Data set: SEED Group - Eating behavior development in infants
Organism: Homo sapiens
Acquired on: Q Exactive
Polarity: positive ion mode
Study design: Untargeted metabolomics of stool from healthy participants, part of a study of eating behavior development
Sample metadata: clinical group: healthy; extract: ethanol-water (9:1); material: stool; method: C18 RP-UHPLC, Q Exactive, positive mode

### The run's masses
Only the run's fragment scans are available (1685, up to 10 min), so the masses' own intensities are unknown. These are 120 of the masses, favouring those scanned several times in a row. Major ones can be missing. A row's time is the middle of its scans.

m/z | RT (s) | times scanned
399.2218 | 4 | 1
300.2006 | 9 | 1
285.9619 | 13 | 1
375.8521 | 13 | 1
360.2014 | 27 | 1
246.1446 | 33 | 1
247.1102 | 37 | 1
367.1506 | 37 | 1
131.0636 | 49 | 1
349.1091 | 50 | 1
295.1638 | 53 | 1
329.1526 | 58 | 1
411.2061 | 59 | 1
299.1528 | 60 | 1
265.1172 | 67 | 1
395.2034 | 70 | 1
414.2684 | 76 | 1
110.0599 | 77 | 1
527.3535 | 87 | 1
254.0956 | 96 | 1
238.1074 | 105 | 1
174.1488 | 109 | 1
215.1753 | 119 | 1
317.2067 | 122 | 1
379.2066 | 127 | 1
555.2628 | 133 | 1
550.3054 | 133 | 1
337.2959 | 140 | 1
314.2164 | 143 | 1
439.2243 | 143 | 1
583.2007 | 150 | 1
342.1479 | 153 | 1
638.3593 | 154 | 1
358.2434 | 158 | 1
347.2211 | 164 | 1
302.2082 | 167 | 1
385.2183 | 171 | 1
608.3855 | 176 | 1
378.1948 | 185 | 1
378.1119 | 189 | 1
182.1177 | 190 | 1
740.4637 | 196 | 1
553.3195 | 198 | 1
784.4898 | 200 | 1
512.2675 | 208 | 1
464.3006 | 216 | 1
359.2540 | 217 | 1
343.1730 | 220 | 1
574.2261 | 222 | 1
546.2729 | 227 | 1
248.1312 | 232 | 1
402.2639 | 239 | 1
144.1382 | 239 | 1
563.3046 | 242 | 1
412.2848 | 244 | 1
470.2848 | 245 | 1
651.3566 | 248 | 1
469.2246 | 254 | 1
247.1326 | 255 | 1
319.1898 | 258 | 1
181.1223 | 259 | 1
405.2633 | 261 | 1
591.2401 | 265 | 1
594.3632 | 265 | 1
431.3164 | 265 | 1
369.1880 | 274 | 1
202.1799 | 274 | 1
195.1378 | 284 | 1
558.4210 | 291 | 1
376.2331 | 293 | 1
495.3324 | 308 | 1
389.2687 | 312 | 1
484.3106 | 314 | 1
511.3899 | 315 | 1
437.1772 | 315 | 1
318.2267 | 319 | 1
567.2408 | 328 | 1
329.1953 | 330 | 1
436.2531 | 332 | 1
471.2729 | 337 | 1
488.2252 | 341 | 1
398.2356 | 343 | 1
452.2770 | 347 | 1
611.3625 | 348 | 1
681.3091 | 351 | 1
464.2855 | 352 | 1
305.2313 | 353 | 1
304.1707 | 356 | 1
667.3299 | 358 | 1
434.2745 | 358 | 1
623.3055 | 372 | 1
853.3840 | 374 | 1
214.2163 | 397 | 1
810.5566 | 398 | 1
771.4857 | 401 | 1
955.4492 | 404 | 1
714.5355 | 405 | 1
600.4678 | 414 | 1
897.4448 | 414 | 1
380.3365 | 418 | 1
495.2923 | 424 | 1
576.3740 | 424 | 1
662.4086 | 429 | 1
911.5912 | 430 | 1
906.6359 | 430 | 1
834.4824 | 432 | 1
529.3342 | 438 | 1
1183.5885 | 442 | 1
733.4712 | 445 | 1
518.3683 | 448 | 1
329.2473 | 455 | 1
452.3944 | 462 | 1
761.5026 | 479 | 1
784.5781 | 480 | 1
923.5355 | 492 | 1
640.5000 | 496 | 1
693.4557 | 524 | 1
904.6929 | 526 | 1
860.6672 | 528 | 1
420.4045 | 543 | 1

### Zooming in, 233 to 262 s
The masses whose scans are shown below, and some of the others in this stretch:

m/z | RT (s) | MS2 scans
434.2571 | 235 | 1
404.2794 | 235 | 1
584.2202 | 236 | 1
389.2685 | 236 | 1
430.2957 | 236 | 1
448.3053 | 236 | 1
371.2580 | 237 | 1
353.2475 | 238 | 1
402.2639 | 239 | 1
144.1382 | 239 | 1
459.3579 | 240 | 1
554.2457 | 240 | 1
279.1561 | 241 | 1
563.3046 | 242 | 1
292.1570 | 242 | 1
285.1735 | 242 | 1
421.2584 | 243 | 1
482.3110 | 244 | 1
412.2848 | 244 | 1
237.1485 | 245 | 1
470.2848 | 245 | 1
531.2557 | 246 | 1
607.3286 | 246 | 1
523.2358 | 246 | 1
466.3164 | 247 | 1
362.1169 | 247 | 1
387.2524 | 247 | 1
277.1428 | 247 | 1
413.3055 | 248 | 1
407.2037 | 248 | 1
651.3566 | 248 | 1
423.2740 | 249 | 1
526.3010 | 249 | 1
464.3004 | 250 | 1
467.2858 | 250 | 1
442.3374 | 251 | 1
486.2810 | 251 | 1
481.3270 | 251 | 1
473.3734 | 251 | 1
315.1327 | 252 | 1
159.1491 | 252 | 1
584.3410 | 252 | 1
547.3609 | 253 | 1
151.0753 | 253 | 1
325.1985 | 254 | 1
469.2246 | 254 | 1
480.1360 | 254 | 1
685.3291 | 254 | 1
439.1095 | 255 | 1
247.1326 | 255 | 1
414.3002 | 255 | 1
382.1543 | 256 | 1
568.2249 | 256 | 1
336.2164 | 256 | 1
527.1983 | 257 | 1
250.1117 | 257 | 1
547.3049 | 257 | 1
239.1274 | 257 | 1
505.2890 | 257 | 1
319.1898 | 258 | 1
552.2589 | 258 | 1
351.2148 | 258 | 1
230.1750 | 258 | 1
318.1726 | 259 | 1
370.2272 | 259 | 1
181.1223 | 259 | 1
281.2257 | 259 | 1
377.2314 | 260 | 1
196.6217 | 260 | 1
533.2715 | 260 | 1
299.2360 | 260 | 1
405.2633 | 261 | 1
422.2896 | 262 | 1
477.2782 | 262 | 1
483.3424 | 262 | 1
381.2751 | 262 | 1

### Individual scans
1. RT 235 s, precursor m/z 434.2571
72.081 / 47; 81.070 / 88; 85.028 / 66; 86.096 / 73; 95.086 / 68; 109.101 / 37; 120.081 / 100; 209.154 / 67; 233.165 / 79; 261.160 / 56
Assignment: C21H40NO6S+; most likely C21H39NO6S as [M+H]+. No structure assigned. A better scan would help confirm this. Confidence 0.80.
Annotated peaks: 72.081: C4H10N+ | 81.070: C6H9+ | 85.028: C4H5O2+ | 86.096: C5H12N+ | 95.086: C7H11+ | 109.101: C8H13+ | 120.081: C8H10N+ | 209.154: C13H21O2+

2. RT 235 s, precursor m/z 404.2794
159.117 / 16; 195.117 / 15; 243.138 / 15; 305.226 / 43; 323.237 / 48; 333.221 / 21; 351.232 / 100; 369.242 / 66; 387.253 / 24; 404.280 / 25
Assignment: The ion is C24H38NO4+. Confidence 1.00. Class: Steroids and steroid derivatives.
Annotated peaks: 159.117: C12H15+ | 195.117: C15H15+ | 243.138: C16H19O2+ (C8H19NO2 lost) | 305.226: C23H29+ | 323.237: C23H31O+ | 333.221: C24H29O+ | 351.232: C24H31O2+ (2 H2O + NH3 lost) | 369.242: C24H33O3+ (H2O + NH3 lost) | 387.253: C24H35O4+ (NH3 lost) | 404.280: C24H38NO4+ precursor

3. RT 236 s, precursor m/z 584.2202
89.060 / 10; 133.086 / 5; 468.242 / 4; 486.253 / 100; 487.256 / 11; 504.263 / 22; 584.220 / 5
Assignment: Neutral losses: SO3 to 504.263. By mass alone: 89.060 C4H9O2+.

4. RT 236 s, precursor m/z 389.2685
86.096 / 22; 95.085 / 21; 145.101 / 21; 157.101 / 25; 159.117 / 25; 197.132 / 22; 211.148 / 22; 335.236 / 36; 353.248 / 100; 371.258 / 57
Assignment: Precursor ion composition C24H37O4+; no structure assigned.
Annotated peaks: 95.085: C7H11+ | 145.101: C11H13+ | 157.101: C12H13+ | 159.117: C12H15+ | 197.132: C15H17+ (C9H20O4 lost) | 211.148: C16H19+ (C8H18O4 lost) | 335.236: C24H31O+ (3 H2O lost) | 353.248: C24H33O2+ (2 H2O lost) | 371.258: C24H35O3+ (H2O lost)

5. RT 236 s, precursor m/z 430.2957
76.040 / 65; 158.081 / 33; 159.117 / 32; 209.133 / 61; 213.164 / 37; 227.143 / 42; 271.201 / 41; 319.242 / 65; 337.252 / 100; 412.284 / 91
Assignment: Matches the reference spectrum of glycocholic acid. Formula C26H43NO6, ion [M+H-2H2O]+, structure CC(CCC(=O)NCC(=O)O)C1CCC2C3C(O)CC4CC(O)CCC4(C)C3CC(O)C12C. Stereochemistry is not determined. Class: Lipids and lipid-like molecules > Steroids and steroid derivatives.
Annotated peaks: 76.040: C2H6NO2+ | 158.081: C7H12NO3+ | 159.117: C12H15+ | 209.133: C16H17+ | 213.164: C16H21+ | 227.143: C16H19O+ | 319.242: C24H31+ | 337.252: C24H33O+ (C2H7NO3 lost) | 412.284: C26H38NO3+ (H2O lost)

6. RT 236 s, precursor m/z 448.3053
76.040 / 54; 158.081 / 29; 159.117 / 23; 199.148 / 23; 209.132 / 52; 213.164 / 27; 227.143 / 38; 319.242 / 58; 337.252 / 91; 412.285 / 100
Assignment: Appears at about the same time as scan 5, and the two masses fit one molecule, C26H43NO6, as [M+H-2H2O]+ there and [M+H-H2O]+ here. [M+H-H2O]+, C26H43NO6, CC(CCC(=O)NCC(=O)O)C1CCC2C3C(O)CC4CC(O)CCC4(C)C3CC(O)C12C, glycocholic acid [level 2] Isomers are not excluded.
Annotated peaks: 76.040: C2H6NO2+ | 158.081: C7H12NO3+ | 159.117: C12H15+ | 199.148: C15H19+ | 209.132: C16H17+ | 213.164: C16H21+ | 227.143: C16H19O+ | 319.242: C24H31+ | 337.252: C24H33O+ | 412.285: C26H38NO3+ (2 H2O lost)

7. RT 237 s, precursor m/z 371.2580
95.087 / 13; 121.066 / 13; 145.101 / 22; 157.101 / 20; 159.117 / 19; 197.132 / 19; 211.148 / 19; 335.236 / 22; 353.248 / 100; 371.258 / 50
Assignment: The ion is C24H35O3+. Confidence 1.00. Class: Steroids and steroid derivatives.
Annotated peaks: 145.101: C11H13+ | 157.101: C12H13+ | 159.117: C12H15+ | 197.132: C15H17+ (C9H18O3 lost) | 211.148: C16H19+ (C8H16O3 lost) | 335.236: C24H31O+ (2 H2O lost) | 353.248: C24H33O2+ (H2O lost) | 371.258: C24H35O3+ precursor

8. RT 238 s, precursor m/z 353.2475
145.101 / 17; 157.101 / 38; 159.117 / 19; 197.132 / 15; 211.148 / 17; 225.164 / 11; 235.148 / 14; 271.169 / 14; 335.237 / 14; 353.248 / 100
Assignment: Precursor ion composition C24H33O2+; no structure assigned.
Annotated peaks: 145.101: C11H13+ | 157.101: C12H13+ (C12H20O2 lost) | 159.117: C12H15+ (C12H18O2 lost) | 197.132: C15H17+ (C9H16O2 lost) | 211.148: C16H19+ (C8H14O2 lost) | 225.164: C17H21+ (C7H12O2 lost) | 235.148: C18H19+ (C6H14O2 lost) | 271.169: C18H23O2+ (C6H10 lost) | 335.237: C24H31O+ (H2O lost) | 353.248: C24H33O2+ precursor

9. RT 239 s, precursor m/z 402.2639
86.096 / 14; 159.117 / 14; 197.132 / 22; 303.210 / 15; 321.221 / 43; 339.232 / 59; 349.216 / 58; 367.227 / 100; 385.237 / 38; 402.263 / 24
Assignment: The ion is C24H36NO4+. Confidence 1.00. Class: Steroids and steroid derivatives.
Annotated peaks: 86.096: C5H12N+ | 159.117: C12H15+ | 197.132: C15H17+ | 303.210: C23H27+ | 321.221: C23H29O+ | 339.232: C23H31O2+ (CH5NO2 lost) | 349.216: C24H29O2+ (2 H2O + NH3 lost) | 367.227: C24H31O3+ (H2O + NH3 lost) | 385.237: C24H33O4+ (NH3 lost) | 402.263: C24H36NO4+ precursor

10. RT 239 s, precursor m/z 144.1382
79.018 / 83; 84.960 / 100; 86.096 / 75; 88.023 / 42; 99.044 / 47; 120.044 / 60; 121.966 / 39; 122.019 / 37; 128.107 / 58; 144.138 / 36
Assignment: C8H18NO+; most likely C8H17NO as [M+H]+. No structure assigned. Much of the strong signal is not assigned to this ion.

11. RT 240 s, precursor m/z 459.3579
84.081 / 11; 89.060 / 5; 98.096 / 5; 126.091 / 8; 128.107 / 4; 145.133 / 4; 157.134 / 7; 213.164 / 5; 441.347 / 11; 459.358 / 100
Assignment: Best ion formula, uncertain: C28H47N2O3+. Confidence 0.69.
Annotated peaks: 84.081: C5H10N+ | 98.096: C6H12N+ | 126.091: C7H12NO+ | 128.107: C7H14NO+ | 145.133: C7H17N2O+ | 157.134: C8H17N2O+ | 213.164: C16H21+ | 441.347: C28H45N2O2+ (H2O lost) | 459.358: C28H47N2O3+ precursor

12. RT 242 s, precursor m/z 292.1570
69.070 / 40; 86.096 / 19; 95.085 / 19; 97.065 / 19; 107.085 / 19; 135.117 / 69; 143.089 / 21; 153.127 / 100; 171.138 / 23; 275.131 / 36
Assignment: C13H26NO4S+; most likely C13H25NO4S as [M+H]+. No structure assigned. Confidence 0.98. Class: Carboxylic acids and derivatives.
Annotated peaks: 69.070: C5H9+ | 86.096: C5H12N+ | 95.085: C7H11+ (C6H15NO4S lost) | 97.065: C6H9O+ (C7H17NO3S lost) | 107.085: C8H11+ | 135.117: C10H15+ | 143.089: C8H15S+ (C5H11NO4 lost) | 153.127: C10H17O+ (C3H9NO3S lost) | 171.138: C10H19O2+ (C3H7NO2S lost) | 275.131: C13H23O4S+ (NH3 lost)
Ranked candidates for C13H25NO4S [M+H]+: CCCCCCCC(CC(=O)O)SCC(N)C(=O)O (in silico), p=17% | not listed, p=83%

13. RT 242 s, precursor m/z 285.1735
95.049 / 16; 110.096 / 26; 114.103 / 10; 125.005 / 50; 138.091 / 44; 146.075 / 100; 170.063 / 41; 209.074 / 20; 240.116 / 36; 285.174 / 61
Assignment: [M+H]+ of C13H24N4OS; a weak lead is CN=C(NC)NCCSCc1ccc(CN(C)C)o1 or something close to it. Confidence 0.52.
Annotated peaks: 95.049: C6H7O+ (C7H18N4S lost) | 110.096: C7H12N+ (C6H13N3OS lost) | 114.103: C5H12N3+ (C8H13NOS lost) | 125.005: C6H5OS+ (C7H20N4 lost) | 138.091: C8H12NO+ (C5H13N3S lost) | 146.075: C5H12N3S+ (C8H13NO lost) | 170.063: C8H12NOS+ (C5H13N3 lost) | 240.116: C11H18N3OS+ (C2H7N lost) | 285.174: C13H25N4OS+ precursor
Ranked candidates for C13H24N4OS [M+H]+: CN=C(NC)NCCSCc1ccc(CN(C)C)o1, p=42% | CNC(=CN)NCCSCc1ccc(CN(C)C)o1, p=3% | not listed, p=55%

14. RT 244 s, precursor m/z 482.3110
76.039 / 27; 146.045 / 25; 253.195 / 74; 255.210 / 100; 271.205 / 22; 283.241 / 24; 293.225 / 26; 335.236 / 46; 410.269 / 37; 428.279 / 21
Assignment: C26H44NO7+; most likely C26H43NO7 as [M+H]+. No structure assigned. Confidence 0.97. Class: Steroids and steroid derivatives.
Annotated peaks: 76.039: C2H6NO2+ | 146.045: C5H8NO4+ | 253.195: C19H25+ | 255.210: C19H27+ | 271.205: C19H27O+ | 283.241: C21H31+ (C5H13NO7 lost) | 335.236: C24H31O+ | 410.269: C26H36NO3+ | 428.279: C26H38NO4+ (3 H2O lost)

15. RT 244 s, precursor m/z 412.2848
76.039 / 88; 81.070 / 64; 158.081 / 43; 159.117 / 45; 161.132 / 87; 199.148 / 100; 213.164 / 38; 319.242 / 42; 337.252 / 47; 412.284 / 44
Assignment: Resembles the [M+H-2H2O]+ spectrum of Glycoursodeoxycholic acid (CC(CCC(=O)NCC(=O)O)C1CCC2C3C(O)CC4CC(O)CCC4(C)C3CCC12C, m/z 414.3003); the precursor differs by -H2. Ion formula C26H38NO3+. The formula is firmer than the structure.
Annotated peaks: 76.039: C2H6NO2+ | 81.070: C6H9+ | 158.081: C7H12NO3+ | 159.117: C12H15+ | 161.132: C12H17+ | 199.148: C15H19+ | 213.164: C16H21+ (C10H17NO3 lost) | 319.242: C24H31+ (C2H7NO3 lost) | 337.252: C24H33O+ (C2H5NO2 lost) | 412.284: C26H38NO3+ precursor

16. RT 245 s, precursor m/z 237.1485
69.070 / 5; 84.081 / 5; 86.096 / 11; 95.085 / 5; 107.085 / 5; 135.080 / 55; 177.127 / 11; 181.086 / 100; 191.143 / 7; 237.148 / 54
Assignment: Level 4: C14H21O3+.
Annotated peaks: 69.070: C5H9+ (C9H12O3 lost) | 95.085: C7H11+ (C7H10O3 lost) | 107.085: C8H11+ (C6H10O3 lost) | 135.080: C9H11O+ (C5H10O2 lost) | 177.127: C12H17O+ (C2H4O2 lost) | 181.086: C10H13O3+ (C4H8 lost) | 191.143: C13H19O+ (CH2O2 lost) | 237.148: C14H21O3+ precursor

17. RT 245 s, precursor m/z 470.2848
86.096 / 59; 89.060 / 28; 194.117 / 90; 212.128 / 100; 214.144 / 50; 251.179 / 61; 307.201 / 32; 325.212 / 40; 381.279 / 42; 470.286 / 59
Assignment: By mass alone: 89.060 C4H9O2+, 86.096 C5H12N+. Ranked ion formulas (unconfirmed): C23H40N3O7+ 0.31.

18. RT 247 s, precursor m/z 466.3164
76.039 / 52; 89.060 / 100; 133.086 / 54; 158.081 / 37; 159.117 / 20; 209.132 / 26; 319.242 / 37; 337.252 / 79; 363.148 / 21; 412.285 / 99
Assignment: [M+H]+ of C26H43NO6: glycocholic acid, CC(CCC(=O)NCC(=O)O)C1CCC2C3C(O)CC4CC(O)CCC4(C)C3CC(O)C12C, or an isomer much like it. Confidence 0.93. Class: Steroids and steroid derivatives.
Annotated peaks: 76.039: C2H6NO2+ | 158.081: C7H12NO3+ | 159.117: C12H15+ | 209.132: C16H17+ | 319.242: C24H31+ | 337.252: C24H33O+ | 412.285: C26H38NO3+ (3 H2O lost)
Ranked candidates for C26H43NO6 [M+H]+: glycocholic acid, CC(CCC(=O)NCC(=O)O)C1CCC2C3C(O)CC4CC(O)CCC4(C)C3CC(O)C12C, p=18% | CC(CCC(=O)NCC(=O)O)C1CCC2C3(O)CCC4CC(O)CCC4(C)C3CC(O)C12C, p=10% | CC(CCC(=O)NCC(=O)O)C1CCC2C3CC(O)C4(O)CC(O)CCC4(C)C3CCC12C, p=3% | not listed, p=69%

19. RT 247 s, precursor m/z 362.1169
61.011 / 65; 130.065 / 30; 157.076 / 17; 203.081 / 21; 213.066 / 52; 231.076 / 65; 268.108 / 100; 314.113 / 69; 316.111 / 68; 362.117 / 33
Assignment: C17H20N3O4S+; most likely C17H19N3O4S as [M+H]+. No structure assigned. Confidence 0.98.
Annotated peaks: 61.011: C2H5S+ | 130.065: C9H8N+ | 157.076: C10H9N2+ | 203.081: C11H11N2O2+ (C6H9NO2S lost) | 213.066: C12H9N2O2+ (C5H11NO2S lost) | 231.076: C12H11N2O3+ (C5H9NOS lost) | 268.108: C15H14N3O2+ (C2H6O2S lost) | 314.113: C16H16N3O4+ (CH4S lost) | 316.111: C16H18N3O2S+ (CH2O2 lost) | 362.117: C17H20N3O4S+ precursor

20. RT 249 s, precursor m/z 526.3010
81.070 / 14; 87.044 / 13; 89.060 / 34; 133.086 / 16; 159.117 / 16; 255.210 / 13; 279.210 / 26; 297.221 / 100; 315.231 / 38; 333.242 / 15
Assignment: C27H44NO9+; most likely C27H40O9 as [M+NH4]+. No structure assigned. Confidence 0.95. Class: Steroids and steroid derivatives.
Annotated peaks: 81.070: C6H9+ | 87.044: C4H7O2+ | 89.060: C4H9O2+ | 159.117: C12H15+ | 255.210: C19H27+ | 279.210: C21H27+ | 297.221: C21H29O+ | 315.231: C21H31O2+ | 333.242: C21H33O3+ (C6H11NO6 lost)

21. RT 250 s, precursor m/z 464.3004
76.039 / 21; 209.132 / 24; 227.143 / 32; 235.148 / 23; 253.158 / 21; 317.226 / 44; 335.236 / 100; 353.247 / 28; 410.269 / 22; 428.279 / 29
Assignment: Level 3: related to the [M+H]+ ion of glycocholic acid, CC(CCC(=O)NCC(=O)O)C1CCC2C3C(O)CC4CC(O)CCC4(C)C3CC(O)C12C, with -H2 (-2.0157 Da). Ion C26H42NO6+, neutral C26H41NO6. Likely change: two fewer hydrogens (one more ring or double bond). Treat the relationship as a lead only.
Annotated peaks: 76.039: C2H6NO2+ | 209.132: C16H17+ | 227.143: C16H19O+ | 235.148: C18H19+ | 253.158: C18H21O+ | 317.226: C24H29+ | 335.236: C24H31O+ | 353.247: C24H33O2+ | 410.269: C26H36NO3+ (3 H2O lost) | 428.279: C26H38NO4+ (2 H2O lost)

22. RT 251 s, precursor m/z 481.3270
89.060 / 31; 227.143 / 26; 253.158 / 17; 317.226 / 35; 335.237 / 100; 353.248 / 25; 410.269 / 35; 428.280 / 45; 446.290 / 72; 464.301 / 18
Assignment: Appears at about the same time as scan 21, and the two masses fit one molecule, C26H41NO6, as [M+H]+ there and [M+NH4]+ here. The ion is then C26H45N2O6+.
Annotated peaks: 227.143: C16H19O+ | 253.158: C18H21O+ | 317.226: C24H29+ | 335.237: C24H31O+ | 353.248: C24H33O2+ | 410.269: C26H36NO3+ | 428.280: C26H38NO4+ (2 H2O + NH3 lost) | 446.290: C26H40NO5+ (H2O + NH3 lost) | 464.301: C26H42NO6+ (NH3 lost)

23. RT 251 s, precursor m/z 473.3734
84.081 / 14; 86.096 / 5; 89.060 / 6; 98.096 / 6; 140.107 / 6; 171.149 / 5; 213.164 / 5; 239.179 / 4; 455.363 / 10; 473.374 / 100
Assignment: Best ion formula, uncertain: C29H49N2O3+. Another ion of the same compound would help confirm this. Confidence 0.73.
Annotated peaks: 84.081: C5H10N+ | 86.096: C5H12N+ | 98.096: C6H12N+ | 140.107: C8H14NO+ | 171.149: C9H19N2O+ | 213.164: C16H21+ | 239.179: C18H23+ | 455.363: C29H47N2O2+ (H2O lost) | 473.374: C29H49N2O3+ precursor

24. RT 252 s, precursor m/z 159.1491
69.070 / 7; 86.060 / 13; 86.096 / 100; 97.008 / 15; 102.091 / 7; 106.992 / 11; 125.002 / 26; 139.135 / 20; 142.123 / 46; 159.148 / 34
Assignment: The ion is C8H19N2O+. Confidence 1.00. Class: Carboxylic acids and derivatives.
Annotated peaks: 69.070: C5H9+ (C3H10N2O lost) | 86.060: C4H8NO+ (C4H11N lost) | 86.096: C5H12N+ (C3H7NO lost) | 102.091: C5H12NO+ (C3H7N lost) | 142.123: C8H16NO+ (NH3 lost) | 159.148: C8H19N2O+ precursor

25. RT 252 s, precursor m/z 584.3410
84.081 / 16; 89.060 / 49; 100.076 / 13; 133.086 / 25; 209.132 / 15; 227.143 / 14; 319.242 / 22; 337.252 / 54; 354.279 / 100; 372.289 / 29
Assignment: C30H50NO10+; most likely C30H49NO10 as [M+H]+. No structure assigned. Confidence 0.82. Class: Steroids and steroid derivatives.
Annotated peaks: 84.081: C5H10N+ | 89.060: C4H9O2+ | 100.076: C5H10NO+ | 209.132: C16H17+ | 227.143: C16H19O+ | 319.242: C24H31+ | 354.279: C24H36NO+ | 372.289: C24H38NO2+

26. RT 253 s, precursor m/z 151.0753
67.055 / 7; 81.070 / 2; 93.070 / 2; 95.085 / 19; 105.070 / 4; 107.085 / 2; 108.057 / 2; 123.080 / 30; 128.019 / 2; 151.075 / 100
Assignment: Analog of 4-Methylcatechol (Cc1ccc(O)c(O)c1); mass difference +26.0157, +C2H2. Likely C9H10O2, observed as [M+H]+. Most simply C2H2 more (two carbons and a double bond), position undetermined. The scaffold is a hypothesis.
Annotated peaks: 67.055: C5H7+ (C4H4O2 lost) | 81.070: C6H9+ (C3H2O2 lost) | 93.070: C7H9+ (C2H2O2 lost) | 95.085: C7H11+ (C2O2 lost) | 105.070: C8H9+ (CH2O2 lost) | 107.085: C8H11+ (CO2 lost) | 123.080: C8H11O+ (CO lost) | 151.075: C9H11O2+ precursor

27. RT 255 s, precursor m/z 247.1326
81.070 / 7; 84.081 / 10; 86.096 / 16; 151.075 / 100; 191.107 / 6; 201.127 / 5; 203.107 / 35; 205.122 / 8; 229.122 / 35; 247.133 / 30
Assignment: Precursor ion composition C15H19O3+; no structure assigned.
Annotated peaks: 81.070: C6H9+ (C9H10O3 lost) | 151.075: C9H11O2+ (C6H8O lost) | 191.107: C12H15O2+ (C3H4O lost) | 201.127: C14H17O+ (CH2O2 lost) | 203.107: C13H15O2+ (C2H4O lost) | 205.122: C13H17O2+ (C2H2O lost) | 229.122: C15H17O2+ (H2O lost) | 247.133: C15H19O3+ precursor

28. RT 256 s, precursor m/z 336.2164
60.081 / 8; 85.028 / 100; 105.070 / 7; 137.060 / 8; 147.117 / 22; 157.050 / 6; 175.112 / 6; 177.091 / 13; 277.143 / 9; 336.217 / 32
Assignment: The ion is C19H30NO4+. Confidence 1.00.
Annotated peaks: 60.081: C3H10N+ | 85.028: C4H5O2+ | 105.070: C8H9+ | 137.060: C8H9O2+ (C11H21NO2 lost) | 147.117: C11H15+ (C8H15NO4 lost) | 157.050: C7H9O4+ (C12H21N lost) | 175.112: C12H15O+ (C7H15NO3 lost) | 177.091: C11H13O2+ (C8H17NO2 lost) | 277.143: C16H21O4+ (C3H9N lost) | 336.217: C19H30NO4+ precursor

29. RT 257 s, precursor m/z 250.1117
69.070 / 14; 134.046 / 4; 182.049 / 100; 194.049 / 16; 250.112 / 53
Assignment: The ion is C11H16N5S+. Confidence 1.00.
Annotated peaks: 69.070: C5H9+ (C6H7N5S lost) | 182.049: C6H8N5S+ (C5H8 lost) | 194.049: C7H8N5S+ (C4H8 lost) | 250.112: C11H16N5S+ precursor

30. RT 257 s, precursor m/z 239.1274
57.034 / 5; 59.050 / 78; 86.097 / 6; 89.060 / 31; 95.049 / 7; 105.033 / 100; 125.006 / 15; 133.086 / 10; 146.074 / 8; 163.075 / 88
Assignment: C13H19O4+; most likely C13H18O4 as [M+H]+. No structure assigned. Confidence 0.95.
Annotated peaks: 57.034: C3H5O+ (C10H14O3 lost) | 59.050: C3H7O+ (C10H12O3 lost) | 89.060: C4H9O2+ (C9H10O2 lost) | 95.049: C6H7O+ (C7H12O3 lost) | 105.033: C7H5O+ (C6H14O3 lost) | 163.075: C10H11O2+ (C3H8O2 lost)
Ranked candidates for C13H18O4 [M+H]+: 2-[2-(2-methoxyethoxy)ethoxy]-1-phenylethanone, COCCOCCOCC(=O)c1ccccc1, p=14% | 1-(2-hydroxypropoxy)propan-2-yl benzoate, CC(O)COCC(C)OC(=O)c1ccccc1, p=9% | not listed, p=77%

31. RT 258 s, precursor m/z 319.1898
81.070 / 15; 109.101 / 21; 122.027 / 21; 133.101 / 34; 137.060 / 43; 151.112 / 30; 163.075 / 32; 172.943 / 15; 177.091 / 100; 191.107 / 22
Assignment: Formula only (level 4): ion C19H27O4+; adduct uncertain.
Annotated peaks: 81.070: C6H9+ | 109.101: C8H13+ | 137.060: C8H9O2+ (C11H18O2 lost) | 151.112: C10H15O+ (C9H12O3 lost) | 163.075: C10H11O2+ (C9H16O2 lost) | 177.091: C11H13O2+ (C8H14O2 lost) | 191.107: C12H15O2+ (C7H12O2 lost)

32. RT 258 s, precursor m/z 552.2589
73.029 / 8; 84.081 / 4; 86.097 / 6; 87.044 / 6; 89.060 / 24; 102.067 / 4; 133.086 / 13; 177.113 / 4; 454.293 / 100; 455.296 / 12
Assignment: C26H43NNaO8S+; most likely C26H43NO8S as [M+Na]+. No structure assigned. Confidence 0.91. Class: Steroids and steroid derivatives.
Annotated peaks: 73.029: C3H5O2+ | 86.097: C5H12N+ | 87.044: C4H7O2+ | 89.060: C4H9O2+ | 177.113: C8H17O4+ | 454.293: C26H41NNaO4+ (H2O4S lost)

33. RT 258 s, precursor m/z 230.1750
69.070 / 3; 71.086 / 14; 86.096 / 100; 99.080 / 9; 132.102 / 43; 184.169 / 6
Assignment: Level 3: related to the [M+H]+ ion of Leu-C7:0, CCCCCCC(=O)NC(CC(C)C)C(=O)O, with -CH2 (-14.0157 Da). So [M+H]+ of C12H23NO3. Suggests one CH2 fewer (demethylated form or lower homolog).
Annotated peaks: 69.070: C5H9+ (C7H15NO3 lost) | 71.086: C5H11+ (C7H13NO3 lost) | 86.096: C5H12N+ (C7H12O3 lost) | 99.080: C6H11O+ (C6H13NO2 lost) | 132.102: C6H14NO2+ (C6H10O lost) | 184.169: C11H22NO+ (CH2O2 lost)

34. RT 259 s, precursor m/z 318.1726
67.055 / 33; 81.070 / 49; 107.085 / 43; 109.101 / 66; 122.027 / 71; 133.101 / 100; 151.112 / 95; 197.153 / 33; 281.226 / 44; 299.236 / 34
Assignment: C15H28NO4S+; most likely C15H27NO4S as [M+H]+. No structure assigned. Confidence 0.93.
Annotated peaks: 67.055: C5H7+ | 81.070: C6H9+ | 107.085: C8H11+ | 109.101: C8H13+ | 122.027: C3H8NO2S+ (C12H20O2 lost) | 151.112: C10H15O+ (C5H13NO3S lost) | 197.153: C12H21O2+ (C3H7NO2S lost)

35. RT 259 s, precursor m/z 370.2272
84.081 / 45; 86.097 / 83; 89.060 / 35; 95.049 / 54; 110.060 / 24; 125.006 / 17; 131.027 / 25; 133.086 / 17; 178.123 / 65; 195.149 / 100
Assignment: By mass alone: 110.060 C6H8NO+, 95.049 C6H7O+, 89.060 C4H9O2+, 86.097 C5H12N+, 84.081 C5H10N+.

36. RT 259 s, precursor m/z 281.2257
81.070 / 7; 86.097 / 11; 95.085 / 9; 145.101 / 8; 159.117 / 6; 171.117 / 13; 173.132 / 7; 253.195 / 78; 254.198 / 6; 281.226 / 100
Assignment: Neutral losses: C2H4 to 253.195. By mass alone: 173.132 C13H17+, 171.117 C13H15+, 159.117 C12H15+, 145.101 C11H13+, 95.085 C7H11+, 81.070 C6H9+.

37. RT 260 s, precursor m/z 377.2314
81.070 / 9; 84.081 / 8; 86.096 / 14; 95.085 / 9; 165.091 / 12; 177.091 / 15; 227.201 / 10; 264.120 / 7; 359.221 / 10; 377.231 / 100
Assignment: Neutral losses: H2O to 359.221. By mass alone: 95.085 C7H11+, 86.096 C5H12N+, 84.081 C5H10N+, 81.070 C6H9+.

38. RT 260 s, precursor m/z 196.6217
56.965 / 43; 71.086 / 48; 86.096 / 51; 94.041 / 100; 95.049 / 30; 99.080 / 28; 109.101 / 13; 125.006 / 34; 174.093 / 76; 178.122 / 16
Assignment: No confident match or formula.

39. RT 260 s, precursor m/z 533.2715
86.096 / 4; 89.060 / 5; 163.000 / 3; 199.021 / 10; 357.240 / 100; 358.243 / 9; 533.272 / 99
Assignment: C27H42NaO9+; most likely C27H42O9 as [M+Na]+. No structure assigned. Confidence 0.86. Class: Steroids and steroid derivatives.
Annotated peaks: 89.060: C4H9O2+ | 199.021: C6H8NaO6+ | 357.240: C21H34NaO3+ (C6H8O6 lost) | 533.272: C27H42NaO9+ precursor
Ranked candidates for C27H42O9 [M+Na]+: 17alpha-hydroxypregnanolone glucuronide, CC(=O)C1(O)CCC2C3CCC4CC(OC5OC(C(=O)O)C(O)C(O)C5O)CCC4(C)C3CCC21C, p=8% | CC12CCC(O)CC1CCC1C2CCC2(C)C(C(=O)COC3OC(C(=O)O)C(O)C(O)C3O)CCC12, p=6% | not listed, p=86%

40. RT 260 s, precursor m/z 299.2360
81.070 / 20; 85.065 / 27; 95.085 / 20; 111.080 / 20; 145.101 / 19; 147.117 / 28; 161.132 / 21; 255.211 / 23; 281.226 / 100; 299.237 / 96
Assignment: Level 4: C21H31O+.
Annotated peaks: 81.070: C6H9+ | 85.065: C5H9O+ | 95.085: C7H11+ | 111.080: C7H11O+ (C14H20 lost) | 145.101: C11H13+ (C10H18O lost) | 147.117: C11H15+ (C10H16O lost) | 161.132: C12H17+ (C9H14O lost) | 255.211: C19H27+ (C2H4O lost) | 281.226: C21H29+ (H2O lost) | 299.237: C21H31O+ precursor

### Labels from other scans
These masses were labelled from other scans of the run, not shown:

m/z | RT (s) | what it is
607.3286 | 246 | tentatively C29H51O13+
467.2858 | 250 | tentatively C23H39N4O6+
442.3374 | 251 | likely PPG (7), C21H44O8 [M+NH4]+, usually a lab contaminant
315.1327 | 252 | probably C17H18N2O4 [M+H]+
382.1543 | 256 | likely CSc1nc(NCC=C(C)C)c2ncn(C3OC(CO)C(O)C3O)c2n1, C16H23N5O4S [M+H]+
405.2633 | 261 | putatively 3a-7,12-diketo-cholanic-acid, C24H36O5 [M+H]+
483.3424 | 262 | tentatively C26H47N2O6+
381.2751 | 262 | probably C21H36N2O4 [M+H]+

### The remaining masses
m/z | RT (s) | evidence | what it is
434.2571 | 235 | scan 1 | probably C21H39NO6S [M+H]+
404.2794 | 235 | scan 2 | C24H38NO4+
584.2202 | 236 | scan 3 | no label
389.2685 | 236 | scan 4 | C24H37O4+
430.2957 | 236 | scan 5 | putatively glycocholic acid, C26H43NO6 [M+H-2H2O]+
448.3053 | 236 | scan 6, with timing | probably [M+H-H2O]+ of the molecule that gives 430.2957 (putatively glycocholic acid)
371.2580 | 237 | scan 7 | C24H35O3+
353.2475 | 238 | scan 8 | C24H33O2+
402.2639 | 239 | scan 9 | C24H36NO4+
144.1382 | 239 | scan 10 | probably C8H17NO [M+H]+ (the spectrum may be mixed)
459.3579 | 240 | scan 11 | tentatively C28H47N2O3+
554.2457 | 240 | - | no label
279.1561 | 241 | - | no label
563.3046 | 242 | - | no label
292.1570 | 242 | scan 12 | probably C13H25NO4S [M+H]+
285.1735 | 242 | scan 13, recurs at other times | tentatively CN=C(NC)NCCSCc1ccc(CN(C)C)o1 or an isomer, C13H24N4OS [M+H]+ (perhaps background, or a peak's tail)
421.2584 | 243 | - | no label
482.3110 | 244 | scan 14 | probably C26H43NO7 [M+H]+
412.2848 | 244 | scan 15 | C26H38NO3+
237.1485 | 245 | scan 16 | C14H21O3+
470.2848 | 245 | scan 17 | no label
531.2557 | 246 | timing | probably [M+Na]+ of the molecule that gives 526.3010 (C27H40O9)
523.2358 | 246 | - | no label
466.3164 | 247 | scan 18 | glycocholic acid or an isomer, C26H43NO6 [M+H]+
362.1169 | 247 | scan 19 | probably C17H19N3O4S [M+H]+
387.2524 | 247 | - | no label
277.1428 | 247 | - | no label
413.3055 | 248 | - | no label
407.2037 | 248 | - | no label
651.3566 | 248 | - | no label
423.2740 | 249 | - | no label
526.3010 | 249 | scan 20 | probably C27H40O9 [M+NH4]+
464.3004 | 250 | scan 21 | probably C26H41NO6 [M+H]+
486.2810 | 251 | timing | probably [M+Na]+ of the molecule that gives 464.3004 (C26H41NO6)
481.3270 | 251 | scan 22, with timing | probably [M+NH4]+ of the molecule that gives 464.3004 (C26H41NO6)
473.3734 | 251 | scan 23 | tentatively C29H49N2O3+
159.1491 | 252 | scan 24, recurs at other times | C8H19N2O+ (perhaps background, or a peak's tail)
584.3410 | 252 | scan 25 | probably C30H49NO10 [M+H]+
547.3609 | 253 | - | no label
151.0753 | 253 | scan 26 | probably C9H10O2 [M+H]+
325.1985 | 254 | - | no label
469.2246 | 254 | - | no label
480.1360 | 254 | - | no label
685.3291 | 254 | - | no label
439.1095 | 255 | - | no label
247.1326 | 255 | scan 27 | C15H19O3+
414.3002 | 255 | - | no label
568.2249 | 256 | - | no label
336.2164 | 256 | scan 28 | C19H30NO4+
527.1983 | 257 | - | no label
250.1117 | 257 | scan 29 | C11H16N5S+
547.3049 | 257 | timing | probably [M+NH4]+ of the molecule that gives 552.2589 (C26H43NO8S)
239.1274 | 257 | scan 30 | probably C13H18O4 [M+H]+
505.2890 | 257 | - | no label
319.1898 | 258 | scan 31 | C19H27O4+
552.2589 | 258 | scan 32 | probably C26H43NO8S [M+Na]+
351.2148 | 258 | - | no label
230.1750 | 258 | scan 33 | probably C12H23NO3 [M+H]+
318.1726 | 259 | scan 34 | probably C15H27NO4S [M+H]+
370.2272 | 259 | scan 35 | no label
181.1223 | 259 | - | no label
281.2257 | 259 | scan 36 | no label
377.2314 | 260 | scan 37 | no label
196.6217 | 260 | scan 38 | no label
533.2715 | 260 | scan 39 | probably C27H42O9 [M+Na]+
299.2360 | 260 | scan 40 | C21H31O+
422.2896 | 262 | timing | probably [M+NH4]+ of the molecule that gives 405.2633 (putatively 3a-7,12-diketo-cholanic-acid)
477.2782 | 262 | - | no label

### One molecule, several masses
- At 236 s, 2 masses probably come from one molecule, putatively glycocholic acid (C26H43NO6): 430.2957 [M+H-2H2O]+ and 448.3053 [M+H-H2O]+.
- At 249 s, 2 masses probably come from one molecule, C27H40O9: 526.3010 [M+NH4]+ and 531.2557 [M+Na]+.
- At 250 s, 3 masses probably come from one molecule, C26H41NO6: 464.3004 [M+H]+, 486.2810 [M+Na]+ and 481.3270 [M+NH4]+.
- At 258 s, 2 masses probably come from one molecule, C26H43NO8S: 552.2589 [M+Na]+ and 547.3049 [M+NH4]+.
- At 261 s, 2 masses probably come from one molecule, putatively 3a-7,12-diketo-cholanic-acid (C24H36O5): 405.2633 [M+H]+ and 422.2896 [M+NH4]+.